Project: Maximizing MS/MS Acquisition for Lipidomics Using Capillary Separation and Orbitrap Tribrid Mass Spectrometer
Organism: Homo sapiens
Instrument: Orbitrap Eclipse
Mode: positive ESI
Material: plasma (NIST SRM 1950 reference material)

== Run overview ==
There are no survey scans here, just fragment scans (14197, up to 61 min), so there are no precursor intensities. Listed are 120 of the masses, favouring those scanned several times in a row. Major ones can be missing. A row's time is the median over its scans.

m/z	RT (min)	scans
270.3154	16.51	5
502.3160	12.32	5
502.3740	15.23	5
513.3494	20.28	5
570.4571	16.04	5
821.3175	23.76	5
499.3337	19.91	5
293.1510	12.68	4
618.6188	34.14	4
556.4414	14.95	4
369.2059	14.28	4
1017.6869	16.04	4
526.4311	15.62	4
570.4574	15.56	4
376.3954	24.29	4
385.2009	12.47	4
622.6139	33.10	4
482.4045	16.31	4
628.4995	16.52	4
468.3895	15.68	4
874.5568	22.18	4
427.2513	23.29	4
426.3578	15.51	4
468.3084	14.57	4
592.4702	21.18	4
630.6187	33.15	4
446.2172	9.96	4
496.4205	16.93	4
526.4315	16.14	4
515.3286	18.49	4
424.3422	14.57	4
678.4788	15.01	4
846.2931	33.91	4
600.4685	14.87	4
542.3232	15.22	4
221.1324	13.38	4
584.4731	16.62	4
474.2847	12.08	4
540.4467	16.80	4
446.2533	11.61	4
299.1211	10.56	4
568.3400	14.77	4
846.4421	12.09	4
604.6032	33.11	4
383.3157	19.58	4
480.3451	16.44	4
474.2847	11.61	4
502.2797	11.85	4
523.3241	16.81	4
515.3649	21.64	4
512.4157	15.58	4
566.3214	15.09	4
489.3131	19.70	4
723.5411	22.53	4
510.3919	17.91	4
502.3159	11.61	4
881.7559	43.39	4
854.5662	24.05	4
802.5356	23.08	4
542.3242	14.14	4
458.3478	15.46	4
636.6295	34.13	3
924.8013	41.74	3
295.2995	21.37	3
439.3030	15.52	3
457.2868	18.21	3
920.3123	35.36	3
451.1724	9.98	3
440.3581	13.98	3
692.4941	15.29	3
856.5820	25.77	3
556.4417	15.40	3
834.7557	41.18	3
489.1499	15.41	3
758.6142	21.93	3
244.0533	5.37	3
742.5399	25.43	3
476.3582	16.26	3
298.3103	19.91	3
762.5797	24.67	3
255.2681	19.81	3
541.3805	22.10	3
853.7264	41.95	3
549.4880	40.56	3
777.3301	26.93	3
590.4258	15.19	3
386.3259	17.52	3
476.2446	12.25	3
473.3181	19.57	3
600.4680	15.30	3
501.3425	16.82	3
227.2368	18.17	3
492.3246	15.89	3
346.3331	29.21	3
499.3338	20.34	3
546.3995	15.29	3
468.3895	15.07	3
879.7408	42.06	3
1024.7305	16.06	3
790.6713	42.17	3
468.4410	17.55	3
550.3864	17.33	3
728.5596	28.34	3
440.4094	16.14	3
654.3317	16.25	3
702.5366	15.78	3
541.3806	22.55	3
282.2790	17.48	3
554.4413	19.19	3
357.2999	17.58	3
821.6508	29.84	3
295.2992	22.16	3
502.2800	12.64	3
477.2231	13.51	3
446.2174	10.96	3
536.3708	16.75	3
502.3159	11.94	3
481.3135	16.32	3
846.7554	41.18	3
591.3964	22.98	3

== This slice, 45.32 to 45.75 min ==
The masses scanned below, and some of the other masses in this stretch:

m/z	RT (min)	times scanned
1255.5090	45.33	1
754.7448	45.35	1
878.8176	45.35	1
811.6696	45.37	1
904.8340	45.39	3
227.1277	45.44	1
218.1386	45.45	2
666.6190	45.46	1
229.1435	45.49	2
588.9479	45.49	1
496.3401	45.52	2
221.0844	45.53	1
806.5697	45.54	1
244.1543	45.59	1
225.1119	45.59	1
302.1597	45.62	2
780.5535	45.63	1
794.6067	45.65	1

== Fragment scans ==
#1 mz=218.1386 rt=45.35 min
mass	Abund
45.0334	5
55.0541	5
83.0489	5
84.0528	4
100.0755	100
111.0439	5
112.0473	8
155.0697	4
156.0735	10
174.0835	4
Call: Ion formula C10H20NO4+; adduct and structure open. (p = 1.00).
Peaks:
111.0439 = C6H7O2+
100.0755 = C5H10NO+
83.0489 = C5H7O+
55.0541 = C4H7+
45.0334 = C2H5O+

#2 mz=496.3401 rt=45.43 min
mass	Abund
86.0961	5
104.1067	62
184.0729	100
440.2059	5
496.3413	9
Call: Ion formula C24H51NO7P+; adduct and structure open. (p = 1.00). Class: Glycerophospholipids.
Peaks:
496.3413 = C24H51NO7P+ (precursor)
184.0729 = C5H15NO4P+
104.1067 = C5H14NO+
86.0961 = C5H12N+

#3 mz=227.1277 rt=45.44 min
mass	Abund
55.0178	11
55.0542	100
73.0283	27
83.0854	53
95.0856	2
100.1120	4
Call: Ion formula C12H19O4+; adduct and structure open. (p = 1.00).
Peaks:
83.0854 = C6H11+
73.0283 = C3H5O2+
55.0542 = C4H7+
55.0178 = C3H3O+

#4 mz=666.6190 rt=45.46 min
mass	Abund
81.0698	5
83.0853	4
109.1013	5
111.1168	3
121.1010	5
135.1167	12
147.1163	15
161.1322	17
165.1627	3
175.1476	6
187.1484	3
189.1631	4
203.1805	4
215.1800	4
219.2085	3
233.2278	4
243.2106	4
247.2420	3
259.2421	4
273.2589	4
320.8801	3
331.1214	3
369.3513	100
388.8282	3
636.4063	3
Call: Fragments are those of a cholesteryl ester. Mass fits CE 18:2, C45H76O2, as [M+NH4]+.
Peaks:
369.3513 = C27H45+
259.2421 = C19H31+
243.2106 = C18H27+
175.1476 = C13H19+
161.1322 = C12H17+
147.1163 = C11H15+
135.1167 = C10H15+
121.1010 = C9H13+
109.1013 = C8H13+
81.0698 = C6H9+

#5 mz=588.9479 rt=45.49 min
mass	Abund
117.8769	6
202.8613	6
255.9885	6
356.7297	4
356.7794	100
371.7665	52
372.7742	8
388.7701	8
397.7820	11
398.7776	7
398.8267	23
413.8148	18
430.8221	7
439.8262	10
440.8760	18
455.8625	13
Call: Reads as inorganic or metal-containing ion. (p = 0.80)

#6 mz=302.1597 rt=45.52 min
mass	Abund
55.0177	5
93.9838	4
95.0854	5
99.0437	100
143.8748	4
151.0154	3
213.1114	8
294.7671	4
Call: Ion C14H24NO6+, likely [M+NH4]+ of C14H20O6; structure open. (p = 0.95).
Peaks:
213.1114 = C11H17O4+ (loss of C3H7NO2)
99.0437 = C5H7O2+
95.0854 = C7H11+
55.0177 = C3H3O+

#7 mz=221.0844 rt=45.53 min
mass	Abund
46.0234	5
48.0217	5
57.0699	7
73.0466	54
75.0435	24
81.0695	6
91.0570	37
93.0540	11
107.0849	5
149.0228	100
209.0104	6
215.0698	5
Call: Small ions: 107.0849 C8H11+, 93.0540 C3H9O3+, 81.0695 C6H9+, 75.0435 C3H7O2+, 57.0699 C4H9+. No formula scored well. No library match.

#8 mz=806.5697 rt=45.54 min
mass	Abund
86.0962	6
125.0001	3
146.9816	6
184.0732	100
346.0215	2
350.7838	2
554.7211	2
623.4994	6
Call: Ion C46H81NO8P+, likely [M+H]+ of C46H80NO8P; structure open. (p = 0.92). Class: Glycerophospholipids.
Peaks:
184.0732 = C5H15NO4P+
86.0962 = C5H12N+

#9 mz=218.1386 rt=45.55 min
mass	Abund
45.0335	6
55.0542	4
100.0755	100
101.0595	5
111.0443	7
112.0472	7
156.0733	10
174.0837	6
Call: Ion formula C10H20NO4+; adduct and structure open. (p = 1.00).
Peaks:
111.0443 = C6H7O2+
101.0595 = C5H9O2+
100.0755 = C5H10NO+
55.0542 = C4H7+
45.0335 = C2H5O+

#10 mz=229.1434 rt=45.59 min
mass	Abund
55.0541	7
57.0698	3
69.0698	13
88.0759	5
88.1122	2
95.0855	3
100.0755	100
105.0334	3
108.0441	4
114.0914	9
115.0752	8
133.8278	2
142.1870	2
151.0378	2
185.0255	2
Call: Ion formula probably C12H21O4+. Another ion of the same compound would help confirm this. Some main peaks are unassigned, so the spectrum may be mixed.

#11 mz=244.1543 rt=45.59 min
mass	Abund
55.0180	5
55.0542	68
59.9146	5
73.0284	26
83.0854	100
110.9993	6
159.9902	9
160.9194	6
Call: [M+NH4]+ of C12H18O4; a weak lead is 1,6-Bis(acryloyloxy)hexane, C=CC(=O)OCCCCCCOC(=O)C=C or something close to it. (p = 0.68).
Candidates for C12H18O4 [M+NH4]+, with the chance of each:
1,6-Bis(acryloyloxy)hexane, C=CC(=O)OCCCCCCOC(=O)C=C (34%)
(3-methyl-5-prop-2-enoyloxypentyl) prop-2-enoate, C=CC(=O)OCCC(C)CCOC(=O)C=C (4%)
5-prop-2-enoyloxyhexyl prop-2-enoate, C=CC(=O)OCCCCC(C)OC(=O)C=C (4%)
not listed (58%)
Peaks:
83.0854 = C6H11+
73.0284 = C3H5O2+
55.0542 = C4H7+
55.0180 = C3H3O+

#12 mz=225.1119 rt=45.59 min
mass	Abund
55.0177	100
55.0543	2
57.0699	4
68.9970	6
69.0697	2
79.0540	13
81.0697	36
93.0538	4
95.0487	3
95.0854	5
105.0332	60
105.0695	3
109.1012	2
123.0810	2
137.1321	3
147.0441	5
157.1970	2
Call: Ion C12H17O4+, likely [M+H]+ of C12H16O4; structure open. (p = 0.92).
Candidates for C12H16O4 [M+H]+, with the chance of each:
(2-prop-2-enoyloxycyclohexyl) prop-2-enoate, C=CC(=O)OC1CCCCC1OC(=O)C=C (10%)
(4-prop-2-enoyloxycyclohexyl) prop-2-enoate, C=CC(=O)OC1CCC(OC(=O)C=C)CC1 (8%)
(3-prop-2-enoyloxycyclohexyl) prop-2-enoate, C=CC(=O)OC1CCCC(OC(=O)C=C)C1 (3%)
not listed (79%)
Peaks:
147.0441 = C9H7O2+
105.0332 = C7H5O+
95.0854 = C7H11+
81.0697 = C6H9+
79.0540 = C6H7+
68.9970 = C3HO2+
57.0699 = C4H9+
55.0177 = C3H3O+

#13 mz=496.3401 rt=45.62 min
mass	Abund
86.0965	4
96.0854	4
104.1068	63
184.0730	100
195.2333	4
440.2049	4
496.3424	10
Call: lysophosphatidylcholine; LPC 16:0; C24H50NO7P; [M+H]+.
Peaks:
496.3424 = C24H51NO7P+ (precursor)
184.0730 = C5H15NO4P+
104.1068 = C5H14NO+

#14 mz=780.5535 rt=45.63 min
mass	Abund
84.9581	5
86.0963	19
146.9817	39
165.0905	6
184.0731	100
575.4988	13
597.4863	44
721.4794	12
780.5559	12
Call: Ion formula C42H80NNaO8P+; adduct and structure open. (p = 0.99). Class: Glycerophospholipids.
Peaks:
780.5559 = C42H80NNaO8P+ (precursor)
597.4863 = C39H65O4+
575.4988 = C35H68NaO4+
165.0905 = C10H13O2+
146.9817 = C2H5NaO4P+
86.0963 = C5H12N+

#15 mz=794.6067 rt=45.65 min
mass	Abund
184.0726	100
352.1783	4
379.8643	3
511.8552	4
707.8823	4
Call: Level 3: PC O-38:5 | C46H84NO7P | [M+H]+.
Peaks:
184.0726 = C5H15NO4P+

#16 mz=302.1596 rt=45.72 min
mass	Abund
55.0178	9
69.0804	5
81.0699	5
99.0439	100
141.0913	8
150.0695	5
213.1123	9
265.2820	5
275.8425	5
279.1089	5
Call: Ion C14H24NO6+, likely [M+NH4]+ of C14H20O6; structure open. (p = 0.95).
Peaks:
213.1123 = C11H17O4+ (loss of C3H7NO2)
141.0913 = C8H13O2+
99.0439 = C5H7O2+
81.0699 = C6H9+
55.0178 = C3H3O+

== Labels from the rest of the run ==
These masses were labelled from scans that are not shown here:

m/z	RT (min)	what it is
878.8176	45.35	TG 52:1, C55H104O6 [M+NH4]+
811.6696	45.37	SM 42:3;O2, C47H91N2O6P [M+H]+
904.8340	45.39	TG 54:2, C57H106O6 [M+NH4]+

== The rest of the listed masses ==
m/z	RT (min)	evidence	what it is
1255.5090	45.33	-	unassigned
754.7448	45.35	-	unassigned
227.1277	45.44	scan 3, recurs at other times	C12H19O4+ (perhaps background, or a peak's tail)
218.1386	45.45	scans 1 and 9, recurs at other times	C10H20NO4+ (perhaps background, or a peak's tail)
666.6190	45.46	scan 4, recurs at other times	CE 18:2, C45H76O2 [M+NH4]+ (perhaps background, or a peak's tail)
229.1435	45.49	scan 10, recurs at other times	tentatively C12H21O4+ (the spectrum may be mixed) (perhaps background, or a peak's tail)
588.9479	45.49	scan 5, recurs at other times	probably an inorganic or metal-containing ion (perhaps background, or a peak's tail)
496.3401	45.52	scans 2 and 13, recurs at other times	LPC 16:0, C24H50NO7P [M+H]+ (perhaps background, or a peak's tail)
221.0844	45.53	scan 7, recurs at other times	unassigned (perhaps background, or a peak's tail)
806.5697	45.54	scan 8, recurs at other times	probably C46H80NO8P [M+H]+ (perhaps background, or a peak's tail)
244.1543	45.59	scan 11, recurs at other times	tentatively 1,6-Bis(acryloyloxy)hexane or an isomer, C12H18O4 [M+NH4]+, usually a lab contaminant (perhaps background, or a peak's tail)
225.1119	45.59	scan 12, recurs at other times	probably C12H16O4 [M+H]+ (perhaps background, or a peak's tail)
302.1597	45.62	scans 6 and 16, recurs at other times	probably C14H20O6 [M+NH4]+ (perhaps background, or a peak's tail)
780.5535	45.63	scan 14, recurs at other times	C42H80NNaO8P+ (perhaps background, or a peak's tail)
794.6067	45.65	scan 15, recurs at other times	PC O-38:5, C46H84NO7P [M+H]+ (perhaps background, or a peak's tail)